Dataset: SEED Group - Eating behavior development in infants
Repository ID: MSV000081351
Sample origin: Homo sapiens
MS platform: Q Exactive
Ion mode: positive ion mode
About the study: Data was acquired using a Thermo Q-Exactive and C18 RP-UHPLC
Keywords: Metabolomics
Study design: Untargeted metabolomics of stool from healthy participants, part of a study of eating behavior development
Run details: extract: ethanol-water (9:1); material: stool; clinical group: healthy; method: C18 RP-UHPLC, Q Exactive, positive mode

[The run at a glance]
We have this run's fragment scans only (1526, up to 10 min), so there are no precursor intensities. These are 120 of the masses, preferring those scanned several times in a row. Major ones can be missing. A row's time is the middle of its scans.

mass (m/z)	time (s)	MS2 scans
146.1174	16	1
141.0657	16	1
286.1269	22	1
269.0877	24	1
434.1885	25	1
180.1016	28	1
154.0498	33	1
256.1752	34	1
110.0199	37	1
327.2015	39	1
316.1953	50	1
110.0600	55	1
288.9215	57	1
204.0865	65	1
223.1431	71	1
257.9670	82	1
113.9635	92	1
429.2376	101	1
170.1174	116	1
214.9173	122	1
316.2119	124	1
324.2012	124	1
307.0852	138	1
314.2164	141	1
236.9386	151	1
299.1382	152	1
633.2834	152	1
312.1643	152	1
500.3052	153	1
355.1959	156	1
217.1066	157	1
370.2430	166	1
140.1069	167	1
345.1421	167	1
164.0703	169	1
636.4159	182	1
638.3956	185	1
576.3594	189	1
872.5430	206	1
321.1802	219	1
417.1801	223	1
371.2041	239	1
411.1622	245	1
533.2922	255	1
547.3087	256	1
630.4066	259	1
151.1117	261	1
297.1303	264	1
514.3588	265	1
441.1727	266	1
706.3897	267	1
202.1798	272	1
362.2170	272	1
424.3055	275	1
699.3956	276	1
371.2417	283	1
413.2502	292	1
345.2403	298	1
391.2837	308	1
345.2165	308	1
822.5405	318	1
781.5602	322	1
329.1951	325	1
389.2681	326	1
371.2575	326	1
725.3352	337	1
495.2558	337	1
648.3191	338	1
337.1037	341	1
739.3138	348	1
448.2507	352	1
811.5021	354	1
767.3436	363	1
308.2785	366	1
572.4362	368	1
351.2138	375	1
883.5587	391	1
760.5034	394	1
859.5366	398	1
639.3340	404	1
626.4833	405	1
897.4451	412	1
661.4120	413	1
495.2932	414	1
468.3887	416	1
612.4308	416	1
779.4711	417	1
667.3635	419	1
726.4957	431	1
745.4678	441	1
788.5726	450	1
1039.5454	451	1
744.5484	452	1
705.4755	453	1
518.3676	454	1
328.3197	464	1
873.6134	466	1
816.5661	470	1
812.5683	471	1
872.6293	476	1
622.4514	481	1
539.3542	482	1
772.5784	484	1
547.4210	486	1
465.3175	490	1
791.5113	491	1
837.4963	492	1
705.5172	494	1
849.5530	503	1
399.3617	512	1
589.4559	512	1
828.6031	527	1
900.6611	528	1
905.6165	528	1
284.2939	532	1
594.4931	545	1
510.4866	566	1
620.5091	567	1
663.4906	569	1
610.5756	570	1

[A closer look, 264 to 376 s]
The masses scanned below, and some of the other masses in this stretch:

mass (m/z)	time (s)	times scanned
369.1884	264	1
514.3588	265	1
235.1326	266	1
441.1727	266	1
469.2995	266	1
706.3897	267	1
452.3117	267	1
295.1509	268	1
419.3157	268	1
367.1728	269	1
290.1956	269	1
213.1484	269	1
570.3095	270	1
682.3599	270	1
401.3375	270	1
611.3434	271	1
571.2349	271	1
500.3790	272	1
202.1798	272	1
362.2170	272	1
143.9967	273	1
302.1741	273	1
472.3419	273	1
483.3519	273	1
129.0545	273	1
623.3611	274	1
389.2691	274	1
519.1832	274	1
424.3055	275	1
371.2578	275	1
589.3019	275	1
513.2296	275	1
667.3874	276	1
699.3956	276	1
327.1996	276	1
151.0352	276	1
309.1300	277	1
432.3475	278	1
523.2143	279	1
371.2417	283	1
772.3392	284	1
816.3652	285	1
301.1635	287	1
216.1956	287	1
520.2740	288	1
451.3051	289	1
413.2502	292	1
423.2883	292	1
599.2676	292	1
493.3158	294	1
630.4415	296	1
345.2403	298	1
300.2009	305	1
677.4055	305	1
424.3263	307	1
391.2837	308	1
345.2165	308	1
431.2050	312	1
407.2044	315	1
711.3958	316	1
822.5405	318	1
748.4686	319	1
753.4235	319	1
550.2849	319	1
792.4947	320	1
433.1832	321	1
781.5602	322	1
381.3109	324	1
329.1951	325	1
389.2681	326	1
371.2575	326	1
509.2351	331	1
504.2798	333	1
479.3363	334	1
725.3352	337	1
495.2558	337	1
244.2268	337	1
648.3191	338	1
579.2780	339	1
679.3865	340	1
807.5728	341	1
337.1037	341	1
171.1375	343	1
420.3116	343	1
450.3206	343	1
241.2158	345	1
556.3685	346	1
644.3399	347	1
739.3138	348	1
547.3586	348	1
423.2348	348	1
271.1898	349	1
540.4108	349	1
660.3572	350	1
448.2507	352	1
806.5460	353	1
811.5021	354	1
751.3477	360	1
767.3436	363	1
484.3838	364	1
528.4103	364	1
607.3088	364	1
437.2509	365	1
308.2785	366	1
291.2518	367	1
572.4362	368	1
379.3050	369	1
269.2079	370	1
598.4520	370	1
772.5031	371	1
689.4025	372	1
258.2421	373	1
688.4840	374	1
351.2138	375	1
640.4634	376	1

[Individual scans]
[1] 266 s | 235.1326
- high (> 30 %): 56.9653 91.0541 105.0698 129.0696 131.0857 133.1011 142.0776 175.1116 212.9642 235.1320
Composition C14H19O3+; not identified further.
Peak assignments:
- m/z 91.0541 C7H7+
- m/z 105.0698 C8H9+
- m/z 129.0696 C10H9+
- m/z 131.0857 C10H11+
- m/z 142.0776 C11H10+•
- m/z 175.1116 C12H15O+ (loss of C2H4O2)
- m/z 235.1320 C14H19O3+ (precursor)

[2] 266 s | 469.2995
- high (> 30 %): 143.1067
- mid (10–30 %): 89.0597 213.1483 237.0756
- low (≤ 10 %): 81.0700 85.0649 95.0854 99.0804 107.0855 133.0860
C22H45O10+; most likely C22H44O10 as [M+H]+. No structure assigned.
Possible structures for C22H44O10 [M+H]+ (probability):
- CCCCCC(=O)OCCOCCOCCOCCOCCOCCOCCOCCO 36%
- other 64%
Peak assignments:
- m/z 81.0700 C6H9+
- m/z 85.0649 C5H9O+
- m/z 89.0597 C4H9O2+
- m/z 95.0854 C7H11+
- m/z 99.0804 C6H11O+
- m/z 107.0855 C8H11+
- m/z 143.1067 C8H15O2+
- m/z 213.1483 C12H21O3+
- m/z 237.0756 C12H13O5+

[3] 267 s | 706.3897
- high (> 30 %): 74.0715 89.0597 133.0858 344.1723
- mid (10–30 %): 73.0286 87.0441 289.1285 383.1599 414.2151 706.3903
Low-mass fragments fit 89.0597 C4H9O2+, 87.0441 C4H7O2+, 74.0715 C2H8N3+, 73.0286 C3H5O2+. Candidate ion formulas, none certain: C36H56N3O11+ 0.09.

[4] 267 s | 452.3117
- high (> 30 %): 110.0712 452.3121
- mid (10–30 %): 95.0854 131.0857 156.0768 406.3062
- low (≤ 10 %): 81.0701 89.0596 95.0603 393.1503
C24H42N3O5+; most likely C24H41N3O5 as [M+H]+. No structure assigned.
Possible structures for C24H41N3O5 [M+H]+ (probability):
- O=C(O)CCCCCCCCCCCCCCCCC(=O)NC(Cc1cnc[nH]1)C(=O)O (in silico) 13%
- other 87%
Peak assignments:
- m/z 81.0701 C6H9+
- m/z 95.0603 C5H7N2+
- m/z 95.0854 C7H11+
- m/z 110.0712 C5H8N3+
- m/z 131.0857 C10H11+
- m/z 156.0768 C6H10N3O2+
- m/z 406.3062 C23H40N3O3+ (loss of CH2O2)
- m/z 452.3121 C24H42N3O5+ (precursor)

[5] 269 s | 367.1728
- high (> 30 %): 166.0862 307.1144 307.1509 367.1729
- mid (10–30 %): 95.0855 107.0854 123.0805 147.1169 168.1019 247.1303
C17H28NaO7+; most likely C17H28O7 as [M+Na]+. No structure assigned.
Peak assignments:
- m/z 95.0855 C7H11+
- m/z 107.0854 C8H11+
- m/z 123.0805 C8H11O+
- m/z 147.1169 C11H15+
- m/z 247.1303 C13H20NaO3+
- m/z 307.1144 C14H20NaO6+ (loss of C3H8O)
- m/z 307.1509 C15H24NaO5+ (loss of C2H4O2)
- m/z 367.1729 C17H28NaO7+ (precursor)

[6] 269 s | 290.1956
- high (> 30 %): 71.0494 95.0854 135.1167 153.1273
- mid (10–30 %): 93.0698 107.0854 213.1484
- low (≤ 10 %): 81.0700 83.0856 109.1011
C14H28NO5+; most likely C14H24O5 as [M+NH4]+. No structure assigned.
Peak assignments:
- m/z 71.0494 C4H7O+
- m/z 81.0700 C6H9+
- m/z 83.0856 C6H11+
- m/z 93.0698 C7H9+
- m/z 95.0854 C7H11+
- m/z 107.0854 C8H11+
- m/z 109.1011 C8H13+
- m/z 135.1167 C10H15+
- m/z 153.1273 C10H17O+
- m/z 213.1484 C12H21O3+ (loss of C2H7NO2)

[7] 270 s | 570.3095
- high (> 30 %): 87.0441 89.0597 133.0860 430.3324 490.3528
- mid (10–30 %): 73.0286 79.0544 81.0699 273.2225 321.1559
Neutral losses: SO3 to 490.3528. Low-mass fragments fit 89.0597 C4H9O2+, 87.0441 C4H7O2+, 81.0699 C6H9+, 79.0544 C6H7+, 73.0286 C3H5O2+. Candidate ion formulas, none certain: C29H50NO6P2+ 0.28.

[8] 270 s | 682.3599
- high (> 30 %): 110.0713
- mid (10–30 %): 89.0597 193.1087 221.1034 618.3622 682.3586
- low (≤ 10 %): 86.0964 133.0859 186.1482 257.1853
Low-mass fragments fit 110.0713 C5H8N3+, 89.0597 C4H9O2+, 86.0964 C5H12N+.

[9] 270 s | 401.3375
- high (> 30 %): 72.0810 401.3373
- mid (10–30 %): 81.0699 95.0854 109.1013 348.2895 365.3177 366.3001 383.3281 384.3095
C22H45N2O4+; most likely C22H44N2O4 as [M+H]+. No structure assigned.
Peak assignments:
- m/z 72.0810 C4H10N+
- m/z 81.0699 C6H9+
- m/z 95.0854 C7H11+
- m/z 109.1013 C8H13+
- m/z 348.2895 C22H38NO2+ (loss of 2 H2O + NH3)
- m/z 365.3177 C22H41N2O2+ (loss of 2 H2O)
- m/z 366.3001 C22H40NO3+ (loss of H2O + NH3)
- m/z 383.3281 C22H43N2O3+ (loss of H2O)
- m/z 384.3095 C22H42NO4+ (loss of NH3)
- m/z 401.3373 C22H45N2O4+ (precursor)

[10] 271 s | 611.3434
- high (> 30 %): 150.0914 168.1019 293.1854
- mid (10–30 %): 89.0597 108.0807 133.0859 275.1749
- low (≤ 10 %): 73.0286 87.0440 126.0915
Tentative composition C33H47N4O7+. Likely class: Tetrapyrroles and derivatives.
Peak assignments:
- m/z 73.0286 C3H5O2+
- m/z 87.0440 C4H7O2+
- m/z 108.0807 C7H10N+
- m/z 126.0915 C7H12NO+
- m/z 150.0914 C9H12NO+
- m/z 168.1019 C9H14NO2+
- m/z 275.1749 C16H23N2O2+
- m/z 293.1854 C16H25N2O3+

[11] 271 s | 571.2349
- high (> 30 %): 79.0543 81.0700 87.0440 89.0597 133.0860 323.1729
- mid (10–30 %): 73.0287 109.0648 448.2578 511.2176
Low-mass fragments fit 109.0648 C7H9O+, 89.0597 C4H9O2+, 87.0440 C4H7O2+, 81.0700 C6H9+, 79.0543 C6H7+, 73.0287 C3H5O2+.

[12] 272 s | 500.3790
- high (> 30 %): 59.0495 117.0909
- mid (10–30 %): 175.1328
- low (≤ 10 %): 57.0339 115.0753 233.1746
Likely PPG (8), CC(O)COC(C)COC(C)COC(C)COC(C)COC(C)COC(C)COC(C)CO (C24H50O9, [M+NH4]+). Likely class: Organooxygen compounds.
Possible structures for C24H50O9 [M+NH4]+ (probability):
- PPG (8), CC(O)COC(C)COC(C)COC(C)COC(C)COC(C)COC(C)COC(C)CO 72%
- CC(O)COC(C)COC(C)COC(C)COCC(C)OCC(C)OCC(C)OCC(C)O 6%
- other 22%
Peak assignments:
- m/z 57.0339 C3H5O+
- m/z 59.0495 C3H7O+
- m/z 115.0753 C6H11O2+
- m/z 117.0909 C6H13O2+
- m/z 175.1328 C9H19O3+
- m/z 233.1746 C12H25O4+

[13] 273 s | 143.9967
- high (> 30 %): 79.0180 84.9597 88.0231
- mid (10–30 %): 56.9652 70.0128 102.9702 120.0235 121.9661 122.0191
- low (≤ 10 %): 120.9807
Low-mass fragments fit 79.0180 C5H3O+.

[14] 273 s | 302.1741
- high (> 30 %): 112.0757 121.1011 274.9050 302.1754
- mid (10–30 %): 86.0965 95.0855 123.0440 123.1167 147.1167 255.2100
C18H24NO3+; most likely C18H23NO3 as [M+H]+. No structure assigned. A better scan would help confirm this.
Possible structures for C18H23NO3 [M+H]+ (probability):
- O=C(C=CC=CCCc1ccc(O)c(O)c1)N1CCCCC1 (in silico) 16%
- other 84%
Peak assignments:
- m/z 86.0965 C5H12N+
- m/z 95.0855 C7H11+
- m/z 112.0757 C6H10NO+
- m/z 121.1011 C9H13+
- m/z 123.0440 C7H7O2+
- m/z 123.1167 C9H15+
- m/z 147.1167 C11H15+
- m/z 302.1754 C18H24NO3+ (precursor)

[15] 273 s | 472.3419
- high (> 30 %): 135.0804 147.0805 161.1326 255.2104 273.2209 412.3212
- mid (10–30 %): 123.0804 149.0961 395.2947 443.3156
Composition C29H46NO4+; not identified further.
Peak assignments:
- m/z 123.0804 C8H11O+
- m/z 135.0804 C9H11O+
- m/z 147.0805 C10H11O+
- m/z 149.0961 C10H13O+
- m/z 161.1326 C12H17+
- m/z 255.2104 C19H27+
- m/z 273.2209 C19H29O+
- m/z 395.2947 C27H39O2+ (loss of C2H7NO2)
- m/z 412.3212 C27H42NO2+ (loss of C2H4O2)
- m/z 443.3156 C28H43O4+ (loss of CH3N)

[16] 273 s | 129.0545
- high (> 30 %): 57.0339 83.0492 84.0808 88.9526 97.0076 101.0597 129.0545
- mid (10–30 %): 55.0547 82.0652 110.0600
Neutral losses: CO to 101.0597, CH2O2 to 83.0492, C2H2O3 to 55.0547. Low-mass fragments fit 101.0597 C5H9O2+, 83.0492 C5H7O+, 57.0339 C3H5O+, 55.0547 C4H7+.

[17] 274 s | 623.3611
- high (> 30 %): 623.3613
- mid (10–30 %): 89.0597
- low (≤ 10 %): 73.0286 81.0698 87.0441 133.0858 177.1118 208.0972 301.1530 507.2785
C28H56NaO13+; most likely C28H56O13 as [M+Na]+. No structure assigned. Another ion of the same compound would help confirm this.
Peak assignments:
- m/z 73.0286 C3H5O2+
- m/z 81.0698 C6H9+
- m/z 87.0441 C4H7O2+
- m/z 89.0597 C4H9O2+
- m/z 177.1118 C8H17O4+
- m/z 507.2785 C22H44NaO11+
- m/z 623.3613 C28H56NaO13+ (precursor)

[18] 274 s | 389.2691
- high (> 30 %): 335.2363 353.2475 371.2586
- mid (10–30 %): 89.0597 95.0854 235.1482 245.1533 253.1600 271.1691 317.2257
Likely 7-Ketodeoxycholic acid, CC(CCC(=O)O)C1CCC2C3C(=O)CC4CC(O)CCC4(C)C3CC(O)C12C (C24H38O5, [M+H-H2O]+). Likely class: Steroids and steroid derivatives.
Possible structures (probability):
- 7-Ketodeoxycholic acid, CC(CCC(=O)O)C1CCC2C3C(=O)CC4CC(O)CCC4(C)C3CC(O)C12C as [M+H-H2O]+ 75%
- 9(11),(5beta)-Cholenic acid-3alpha-ol-12-one, CC(CCC(=O)O)C1CCC2C3CCC4CC(O)CCC4(C)C3=CC(=O)C12C as [M+H]+ 4%
- other 21%
Peak assignments:
- m/z 95.0854 C7H11+
- m/z 245.1533 C16H21O2+
- m/z 271.1691 C18H23O2+
- m/z 317.2257 C24H29+
- m/z 335.2363 C24H31O+ (loss of 3 H2O)
- m/z 353.2475 C24H33O2+ (loss of 2 H2O)
- m/z 371.2586 C24H35O3+ (loss of H2O)

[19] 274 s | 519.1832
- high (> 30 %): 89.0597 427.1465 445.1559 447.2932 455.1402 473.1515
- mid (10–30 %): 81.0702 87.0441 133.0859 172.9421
Low-mass fragments fit 89.0597 C4H9O2+, 87.0441 C4H7O2+, 81.0702 C6H9+.

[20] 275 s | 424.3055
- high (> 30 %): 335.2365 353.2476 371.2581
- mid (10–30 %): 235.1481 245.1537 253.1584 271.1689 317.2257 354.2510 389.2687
Elutes with scan 18, and the two masses fit one molecule, C24H38O5, as [M+H-H2O]+ there and [M+NH4]+ here. [M+NH4]+ of C24H38O5; best candidate, uncertain: 7-Ketodeoxycholic acid, CC(CCC(=O)O)C1CCC2C3C(=O)CC4CC(O)CCC4(C)C3CC(O)C12C. Likely class: Steroids and steroid derivatives.
Possible structures for C24H38O5 [M+NH4]+ (probability):
- 7-Ketodeoxycholic acid, CC(CCC(=O)O)C1CCC2C3C(=O)CC4CC(O)CCC4(C)C3CC(O)C12C 66%
- other 34%
Peak assignments:
- m/z 335.2365 C24H31O+
- m/z 353.2476 C24H33O2+
- m/z 371.2581 C24H35O3+ (loss of 2 H2O + NH3)
- m/z 389.2687 C24H37O4+ (loss of H2O + NH3)

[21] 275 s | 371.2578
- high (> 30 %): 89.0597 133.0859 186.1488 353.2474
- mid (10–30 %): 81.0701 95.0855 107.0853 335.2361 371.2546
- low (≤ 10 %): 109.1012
Elutes with scan 18, and the two masses fit one molecule, C24H38O5, as [M+H-H2O]+ there and [M+H-2H2O]+ here. So this ion is probably C24H35O3+.
Peak assignments:
- m/z 81.0701 C6H9+
- m/z 95.0855 C7H11+
- m/z 107.0853 C8H11+
- m/z 109.1012 C8H13+
- m/z 335.2361 C24H31O+ (loss of 2 H2O)
- m/z 353.2474 C24H33O2+ (loss of H2O)
- m/z 371.2546 C24H35O3+ (precursor)

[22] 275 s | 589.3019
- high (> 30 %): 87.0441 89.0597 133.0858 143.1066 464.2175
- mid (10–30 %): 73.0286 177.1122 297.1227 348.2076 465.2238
Tentative composition C33H41N4O6+. Likely class: Tetrapyrroles and derivatives. A better scan would help confirm this.
Peak assignments:
- m/z 73.0286 C3H5O2+
- m/z 87.0441 C4H7O2+
- m/z 143.1066 C8H15O2+
- m/z 297.1227 C17H17N2O3+
- m/z 348.2076 C22H26N3O+
- m/z 464.2175 C26H30N3O5+

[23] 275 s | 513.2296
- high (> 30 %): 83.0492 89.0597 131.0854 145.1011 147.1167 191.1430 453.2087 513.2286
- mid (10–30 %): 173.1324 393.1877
Tentative composition C23H38NaO11+. Another ion of the same compound would help confirm this.
Peak assignments:
- m/z 83.0492 C5H7O+
- m/z 89.0597 C4H9O2+
- m/z 131.0854 C10H11+
- m/z 145.1011 C11H13+
- m/z 147.1167 C11H15+
- m/z 173.1324 C13H17+
- m/z 191.1430 C13H19O+
- m/z 393.1877 C19H30NaO7+
- m/z 453.2087 C21H34NaO9+ (loss of C2H4O2)
- m/z 513.2286 C23H38NaO11+ (precursor)

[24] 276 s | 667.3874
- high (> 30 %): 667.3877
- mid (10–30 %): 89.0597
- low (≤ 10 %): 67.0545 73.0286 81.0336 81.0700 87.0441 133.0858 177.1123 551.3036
[M+Na]+ of C30H60O14; best candidate, uncertain: CCCCCC(=O)OCCOCCOCCOCCOCCOCCOCCOCCOCCOCCOCCOCCO. Another ion of the same compound would help confirm this.
Peak assignments:
- m/z 67.0545 C5H7+
- m/z 73.0286 C3H5O2+
- m/z 81.0336 C5H5O+
- m/z 81.0700 C6H9+
- m/z 87.0441 C4H7O2+
- m/z 89.0597 C4H9O2+
- m/z 177.1123 C8H17O4+
- m/z 551.3036 C24H48NaO12+
- m/z 667.3877 C30H60NaO14+ (precursor)

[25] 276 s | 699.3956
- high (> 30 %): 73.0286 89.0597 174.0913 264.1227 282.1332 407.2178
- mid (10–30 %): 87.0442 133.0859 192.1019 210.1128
Low-mass fragments fit 89.0597 C4H9O2+, 87.0442 C4H7O2+, 73.0286 C3H5O2+.

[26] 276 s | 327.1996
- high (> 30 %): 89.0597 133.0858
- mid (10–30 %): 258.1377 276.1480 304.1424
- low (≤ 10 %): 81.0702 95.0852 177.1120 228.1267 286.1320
[M+H]+ of C14H30O8; best candidate, uncertain: heptaethylene glycol, OCCOCCOCCOCCOCCOCCOCCO.
Possible structures for C14H30O8 [M+H]+ (probability):
- heptaethylene glycol, OCCOCCOCCOCCOCCOCCOCCO 69%
- other 31%
Peak assignments:
- m/z 81.0702 C6H9+
- m/z 89.0597 C4H9O2+
- m/z 95.0852 C7H11+
- m/z 177.1120 C8H17O4+

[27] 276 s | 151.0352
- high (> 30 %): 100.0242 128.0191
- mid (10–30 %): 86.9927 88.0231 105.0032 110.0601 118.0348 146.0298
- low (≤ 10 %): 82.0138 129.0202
Probably not a sample metabolite as such: magnesium adduct ion, MgC5H7N2O2+. A better scan would help confirm this.

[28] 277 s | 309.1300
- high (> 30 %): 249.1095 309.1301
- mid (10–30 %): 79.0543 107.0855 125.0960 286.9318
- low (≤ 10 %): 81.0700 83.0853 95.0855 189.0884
Tentative composition C14H22NaO6+.
Peak assignments:
- m/z 79.0543 C6H7+
- m/z 81.0700 C6H9+
- m/z 83.0853 C6H11+
- m/z 95.0855 C7H11+
- m/z 107.0855 C8H11+
- m/z 125.0960 C8H13O+
- m/z 189.0884 C10H14NaO2+
- m/z 249.1095 C12H18NaO4+ (loss of C2H4O2)
- m/z 309.1301 C14H22NaO6+ (precursor)

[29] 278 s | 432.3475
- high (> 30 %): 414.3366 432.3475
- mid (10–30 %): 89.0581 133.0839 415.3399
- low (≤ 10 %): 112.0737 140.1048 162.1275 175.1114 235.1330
Composition C27H46NO3+; not identified further.
Peak assignments:
- m/z 162.1275 C11H16N+
- m/z 175.1114 C12H15O+
- m/z 235.1330 C14H19O3+
- m/z 414.3366 C27H44NO2+ (loss of H2O)
- m/z 432.3475 C27H46NO3+ (precursor)

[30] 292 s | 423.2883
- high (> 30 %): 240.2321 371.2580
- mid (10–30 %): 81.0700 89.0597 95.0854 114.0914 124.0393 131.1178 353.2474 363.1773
Likely CCCCCCCCCCCC(=O)NCCC[N+](C)(C)CC(O)CS(=O)(=O)[O-] or a close isomer (C20H42N2O5S, [M+H]+).
Peak assignments:
- m/z 81.0700 C6H9+
- m/z 95.0854 C7H11+
- m/z 114.0914 C6H12NO+
- m/z 124.0393 C6H6NO2+
- m/z 131.1178 C6H15N2O+
- m/z 240.2321 C15H30NO+
- m/z 353.2474 C16H37N2O4S+ (loss of C4H6O)

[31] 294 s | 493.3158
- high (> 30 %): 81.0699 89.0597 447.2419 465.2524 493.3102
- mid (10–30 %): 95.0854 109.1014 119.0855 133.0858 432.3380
Low-mass fragments fit 119.0855 C9H11+, 109.1014 C8H13+, 95.0854 C7H11+, 89.0597 C4H9O2+, 81.0699 C6H9+.

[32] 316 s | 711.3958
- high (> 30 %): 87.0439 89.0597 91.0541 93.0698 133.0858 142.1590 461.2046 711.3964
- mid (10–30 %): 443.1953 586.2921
Low-mass fragments fit 142.1590 C9H20N+, 93.0698 C7H9+, 91.0541 C7H7+, 89.0597 C4H9O2+, 87.0439 C4H7O2+.

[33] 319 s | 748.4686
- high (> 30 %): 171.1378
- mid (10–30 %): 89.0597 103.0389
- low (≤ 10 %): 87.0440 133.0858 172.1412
C34H70NO16+; most likely C34H66O16 as [M+NH4]+. No structure assigned. Likely class: Carboxylic acids and derivatives.
Possible structures for C34H66O16 [M+NH4]+ (probability):
- CCCCCCCC(=O)OCCOCCOCCOCCOCCOCCOCCOCCOCCOCCOCCOCCOCC(=O)O 46%
- other 54%
Peak assignments:
- m/z 87.0440 C4H7O2+
- m/z 89.0597 C4H9O2+
- m/z 103.0389 C4H7O3+
- m/z 171.1378 C10H19O2+

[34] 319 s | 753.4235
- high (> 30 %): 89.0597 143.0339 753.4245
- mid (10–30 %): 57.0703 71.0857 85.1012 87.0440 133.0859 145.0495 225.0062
Comes out with scan 33, and together they fit one molecule, C34H66O16, as [M+NH4]+ there and [M+Na]+ here. So this ion is probably C34H66NaO16+.
Peak assignments:
- m/z 57.0703 C4H9+
- m/z 71.0857 C5H11+
- m/z 85.1012 C6H13+
- m/z 87.0440 C4H7O2+
- m/z 89.0597 C4H9O2+
- m/z 143.0339 C6H7O4+
- m/z 145.0495 C6H9O4+
- m/z 753.4245 C34H66NaO16+ (precursor)

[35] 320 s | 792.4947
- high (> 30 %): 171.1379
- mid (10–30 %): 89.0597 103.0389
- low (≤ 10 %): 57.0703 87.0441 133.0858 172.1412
C36H74NO17+; most likely C36H70O17 as [M+NH4]+. No structure assigned. Likely class: Carboxylic acids and derivatives.
Peak assignments:
- m/z 57.0703 C4H9+
- m/z 87.0441 C4H7O2+
- m/z 89.0597 C4H9O2+
- m/z 103.0389 C4H7O3+
- m/z 171.1379 C10H19O2+

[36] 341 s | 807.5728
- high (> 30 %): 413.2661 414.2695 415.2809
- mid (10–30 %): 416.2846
Composition C48H80NaO8+; not identified further. Likely class: Steroids and steroid derivatives.
Peak assignments:
- m/z 413.2661 C24H38NaO4+
- m/z 415.2809 C24H40NaO4+

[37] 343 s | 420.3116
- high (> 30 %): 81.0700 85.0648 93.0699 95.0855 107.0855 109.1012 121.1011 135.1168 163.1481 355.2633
Level 4: C25H41NO4 | [M+H]+.
Peak assignments:
- m/z 81.0700 C6H9+
- m/z 85.0648 C5H9O+
- m/z 93.0699 C7H9+
- m/z 95.0855 C7H11+
- m/z 107.0855 C8H11+
- m/z 109.1012 C8H13+
- m/z 121.1011 C9H13+
- m/z 135.1168 C10H15+
- m/z 163.1481 C12H19+
- m/z 355.2633 C24H35O2+

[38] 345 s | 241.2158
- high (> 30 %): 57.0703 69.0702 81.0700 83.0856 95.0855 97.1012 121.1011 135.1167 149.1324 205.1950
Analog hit: 16-hydroxypalmitic acid | O=C(O)CCCCCCCCCCCCCCCO | [M+H-H2O]+ | delta -14.0157 | -CH2. (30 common, 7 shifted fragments) Ion formula C15H29O2+.
Peak assignments:
- m/z 57.0703 C4H9+
- m/z 69.0702 C5H9+
- m/z 81.0700 C6H9+
- m/z 83.0856 C6H11+
- m/z 95.0855 C7H11+
- m/z 97.1012 C7H13+
- m/z 121.1011 C9H13+
- m/z 205.1950 C15H25+ (loss of 2 H2O)

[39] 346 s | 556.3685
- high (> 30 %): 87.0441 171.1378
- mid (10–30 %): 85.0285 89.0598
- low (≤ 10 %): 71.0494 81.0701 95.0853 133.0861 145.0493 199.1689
C26H54NO11+; most likely C26H50O11 as [M+NH4]+. No structure assigned.
Possible structures for C26H50O11 [M+NH4]+ (probability):
- CCCCCCCC(=O)OCCOCCOCCOCCOCCOCCOCCOCCOC(C)=O 10%
- CCCCC(CC)C(=O)OCCOCCOCCOCCOCCOCCOCCOCCOC(C)=O 9%
- CCCCCCCC(=O)OCCOCCOCCOCCOCCOCCOCCOCCC(=O)OC 4%
- CCCCCCCCCC(=O)OCCOCCOCCOCCOCCOCCOCCOCC(=O)O 3%
- other 74%
Peak assignments:
- m/z 71.0494 C4H7O+
- m/z 81.0701 C6H9+
- m/z 85.0285 C4H5O2+
- m/z 87.0441 C4H7O2+
- m/z 89.0598 C4H9O2+
- m/z 95.0853 C7H11+
- m/z 145.0493 C6H9O4+
- m/z 171.1378 C10H19O2+
- m/z 199.1689 C12H23O2+

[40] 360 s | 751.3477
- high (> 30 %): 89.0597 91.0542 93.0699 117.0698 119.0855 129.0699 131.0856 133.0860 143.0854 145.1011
Low-mass fragments fit 145.1011 C11H13+, 143.0854 C11H11+, 131.0856 C10H11+, 129.0699 C10H9+, 119.0855 C9H11+, 117.0698 C9H9+, 93.0699 C7H9+, 91.0542 C7H7+, 89.0597 C4H9O2+. Candidate ion formulas, none certain: C45H51O10+ 0.42.

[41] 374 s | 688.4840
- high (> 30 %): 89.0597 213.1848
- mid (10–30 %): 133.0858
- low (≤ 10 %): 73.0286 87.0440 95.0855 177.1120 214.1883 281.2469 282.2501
C33H70NO13+; most likely C33H66O13 as [M+NH4]+. No structure assigned.
Possible structures for C33H66O13 [M+NH4]+ (probability):
- CCCCCCCCCCC(=O)OCCOCCOCCOCCOCCOCCOCCOCCOCCOCCOCCO (in silico) 19%
- other 81%
Peak assignments:
- m/z 73.0286 C3H5O2+
- m/z 87.0440 C4H7O2+
- m/z 89.0597 C4H9O2+
- m/z 95.0855 C7H11+
- m/z 177.1120 C8H17O4+
- m/z 213.1848 C13H25O2+
- m/z 281.2469 C18H33O2+

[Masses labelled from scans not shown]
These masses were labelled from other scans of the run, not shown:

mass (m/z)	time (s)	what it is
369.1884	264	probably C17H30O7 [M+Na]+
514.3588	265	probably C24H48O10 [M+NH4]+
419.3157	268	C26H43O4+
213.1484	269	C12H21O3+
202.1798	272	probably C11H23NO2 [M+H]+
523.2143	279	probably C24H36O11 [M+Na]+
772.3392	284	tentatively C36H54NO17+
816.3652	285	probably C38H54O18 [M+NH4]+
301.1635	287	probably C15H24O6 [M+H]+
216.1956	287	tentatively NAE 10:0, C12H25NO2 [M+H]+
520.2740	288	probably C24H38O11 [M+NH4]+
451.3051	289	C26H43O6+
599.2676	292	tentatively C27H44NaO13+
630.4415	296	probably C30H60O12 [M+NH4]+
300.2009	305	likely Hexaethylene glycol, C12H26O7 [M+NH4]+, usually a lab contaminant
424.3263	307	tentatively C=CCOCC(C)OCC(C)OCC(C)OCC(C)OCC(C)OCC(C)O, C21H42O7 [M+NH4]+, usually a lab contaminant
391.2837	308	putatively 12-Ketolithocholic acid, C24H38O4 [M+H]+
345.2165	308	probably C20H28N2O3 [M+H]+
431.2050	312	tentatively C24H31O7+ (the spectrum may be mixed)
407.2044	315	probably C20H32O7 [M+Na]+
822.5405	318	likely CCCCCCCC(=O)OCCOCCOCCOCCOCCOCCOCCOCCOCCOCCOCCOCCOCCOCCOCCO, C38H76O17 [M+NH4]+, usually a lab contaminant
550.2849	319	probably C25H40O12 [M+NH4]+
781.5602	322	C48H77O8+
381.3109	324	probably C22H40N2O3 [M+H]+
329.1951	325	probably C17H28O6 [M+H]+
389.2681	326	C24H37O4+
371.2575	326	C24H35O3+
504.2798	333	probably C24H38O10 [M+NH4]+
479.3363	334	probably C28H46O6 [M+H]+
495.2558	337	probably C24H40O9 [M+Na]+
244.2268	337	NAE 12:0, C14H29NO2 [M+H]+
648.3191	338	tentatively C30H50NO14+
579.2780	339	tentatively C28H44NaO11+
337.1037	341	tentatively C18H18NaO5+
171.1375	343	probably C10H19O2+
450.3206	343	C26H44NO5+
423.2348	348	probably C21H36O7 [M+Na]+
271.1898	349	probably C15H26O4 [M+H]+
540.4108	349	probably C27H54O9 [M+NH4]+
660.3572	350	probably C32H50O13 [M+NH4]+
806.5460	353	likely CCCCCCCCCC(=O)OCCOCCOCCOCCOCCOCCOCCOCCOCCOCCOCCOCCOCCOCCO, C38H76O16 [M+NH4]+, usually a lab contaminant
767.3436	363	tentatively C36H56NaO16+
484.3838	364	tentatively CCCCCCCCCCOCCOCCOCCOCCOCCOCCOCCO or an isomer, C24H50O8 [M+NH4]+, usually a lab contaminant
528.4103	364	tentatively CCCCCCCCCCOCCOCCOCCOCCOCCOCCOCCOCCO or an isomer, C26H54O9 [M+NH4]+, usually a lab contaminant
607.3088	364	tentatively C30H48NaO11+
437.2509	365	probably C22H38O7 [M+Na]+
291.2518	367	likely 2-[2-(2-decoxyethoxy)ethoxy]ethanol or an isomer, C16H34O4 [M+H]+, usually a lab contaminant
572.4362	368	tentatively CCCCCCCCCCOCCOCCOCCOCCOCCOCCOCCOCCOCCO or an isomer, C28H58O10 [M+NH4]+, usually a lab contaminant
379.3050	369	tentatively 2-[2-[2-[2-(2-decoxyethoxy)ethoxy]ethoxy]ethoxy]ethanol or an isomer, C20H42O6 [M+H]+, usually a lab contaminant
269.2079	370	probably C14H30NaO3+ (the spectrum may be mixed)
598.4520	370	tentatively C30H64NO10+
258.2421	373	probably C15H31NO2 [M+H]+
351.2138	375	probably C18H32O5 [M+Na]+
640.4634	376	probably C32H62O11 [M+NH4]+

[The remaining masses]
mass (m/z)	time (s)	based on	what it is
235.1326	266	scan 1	C14H19O3+
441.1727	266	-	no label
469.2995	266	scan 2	probably C22H44O10 [M+H]+
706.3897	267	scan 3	no label
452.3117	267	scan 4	probably C24H41N3O5 [M+H]+
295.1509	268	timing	probably [M+Na]+ of the molecule that gives 290.1956 (C14H24O5)
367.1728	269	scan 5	probably C17H28O7 [M+Na]+
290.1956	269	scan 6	probably C14H24O5 [M+NH4]+
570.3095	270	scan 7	no label
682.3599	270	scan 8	no label
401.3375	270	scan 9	probably C22H44N2O4 [M+H]+
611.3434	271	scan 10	tentatively C33H47N4O7+
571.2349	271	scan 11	no label
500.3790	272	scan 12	likely PPG (8), C24H50O9 [M+NH4]+, usually a lab contaminant
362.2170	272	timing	probably [M+NH4]+ of the molecule that gives 367.1728 (C17H28O7)
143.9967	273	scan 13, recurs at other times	no label (perhaps background, or a peak's tail)
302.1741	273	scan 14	probably C18H23NO3 [M+H]+
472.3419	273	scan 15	C29H46NO4+
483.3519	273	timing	probably [M+H]+ of the molecule that gives 500.3790 (likely PPG (8)), usually a lab contaminant
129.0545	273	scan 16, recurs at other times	no label (perhaps background, or a peak's tail)
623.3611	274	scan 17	probably C28H56O13 [M+Na]+
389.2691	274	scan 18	likely 7-Ketodeoxycholic acid, C24H38O5 [M+H-H2O]+
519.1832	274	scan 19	no label
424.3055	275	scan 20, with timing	probably [M+NH4]+ of the molecule that gives 389.2691 (likely 7-Ketodeoxycholic acid)
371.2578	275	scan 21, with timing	probably [M+H-2H2O]+ of the molecule that gives 389.2691 (likely 7-Ketodeoxycholic acid)
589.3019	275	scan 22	tentatively C33H41N4O6+
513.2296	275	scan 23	tentatively C23H38NaO11+
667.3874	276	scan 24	tentatively CCCCCC(=O)OCCOCCOCCOCCOCCOCCOCCOCCOCCOCCOCCOCCO, C30H60O14 [M+Na]+, usually a lab contaminant
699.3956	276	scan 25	no label
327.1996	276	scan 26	tentatively heptaethylene glycol, C14H30O8 [M+H]+, usually a lab contaminant
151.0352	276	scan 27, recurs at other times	probably a magnesium adduct ion (perhaps background, or a peak's tail)
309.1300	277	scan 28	tentatively C14H22NaO6+
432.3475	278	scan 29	C27H46NO3+
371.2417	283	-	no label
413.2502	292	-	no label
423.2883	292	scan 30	likely CCCCCCCCCCCC(=O)NCCC[N+](C)(C)CC(O)CS(=O)(=O)[O-] or an isomer, C20H42N2O5S [M+H]+, usually a lab contaminant
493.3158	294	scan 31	no label
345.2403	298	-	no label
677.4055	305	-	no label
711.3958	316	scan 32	no label
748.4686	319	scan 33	probably C34H66O16 [M+NH4]+
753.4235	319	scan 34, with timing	probably [M+Na]+ of the molecule that gives 748.4686 (C34H66O16)
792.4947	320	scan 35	probably C36H70O17 [M+NH4]+
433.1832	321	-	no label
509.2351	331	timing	probably [M+Na]+ of the molecule that gives 504.2798 (C24H38O10)
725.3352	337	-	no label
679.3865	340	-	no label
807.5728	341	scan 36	C48H80NaO8+
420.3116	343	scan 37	probably C25H41NO4 [M+H]+
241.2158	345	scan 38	C15H29O2+
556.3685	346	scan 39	probably C26H50O11 [M+NH4]+
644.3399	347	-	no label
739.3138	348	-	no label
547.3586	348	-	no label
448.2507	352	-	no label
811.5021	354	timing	probably [M+Na]+ of the molecule that gives 806.5460 (C38H76O16), usually a lab contaminant
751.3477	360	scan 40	no label
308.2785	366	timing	probably [M+NH4]+ of the molecule that gives 291.2518 (likely 2-[2-(2-decoxyethoxy)ethoxy]ethanol or an isomer), usually a lab contaminant
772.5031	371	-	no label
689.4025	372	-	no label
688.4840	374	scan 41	probably C33H66O13 [M+NH4]+

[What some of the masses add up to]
- At 269 s, 2 masses probably come from one molecule, C17H28O7: 367.1728 [M+Na]+ and 362.2170 [M+NH4]+.
- At 269 s, 2 masses probably come from one molecule, C14H24O5: 290.1956 [M+NH4]+ and 295.1509 [M+Na]+.
- At 272 s, 2 masses probably come from one molecule, likely PPG (8) (C24H50O9), usually a lab contaminant: 500.3790 [M+NH4]+ and 483.3519 [M+H]+.
- At 274 s, 3 masses probably come from one molecule, likely 7-Ketodeoxycholic acid (C24H38O5): 389.2691 [M+H-H2O]+, 424.3055 [M+NH4]+ and 371.2578 [M+H-2H2O]+.
- At 319 s, 2 masses probably come from one molecule, C34H66O16: 748.4686 [M+NH4]+ and 753.4235 [M+Na]+.
- At 333 s, 2 masses probably come from one molecule, C24H38O10: 504.2798 [M+NH4]+ and 509.2351 [M+Na]+.
- At 353 s, 2 masses probably come from one molecule, likely CCCCCCCCCC(=O)OCCOCCOCCOCCOCCOCCOCCOCCOCCOCCOCCOCCOCCOCCO (C38H76O16), usually a lab contaminant: 806.5460 [M+NH4]+ and 811.5021 [M+Na]+.
- At 367 s, 2 masses probably come from one molecule, likely 2-[2-(2-decoxyethoxy)ethoxy]ethanol or an isomer (C16H34O4), usually a lab contaminant: 291.2518 [M+H]+ and 308.2785 [M+NH4]+.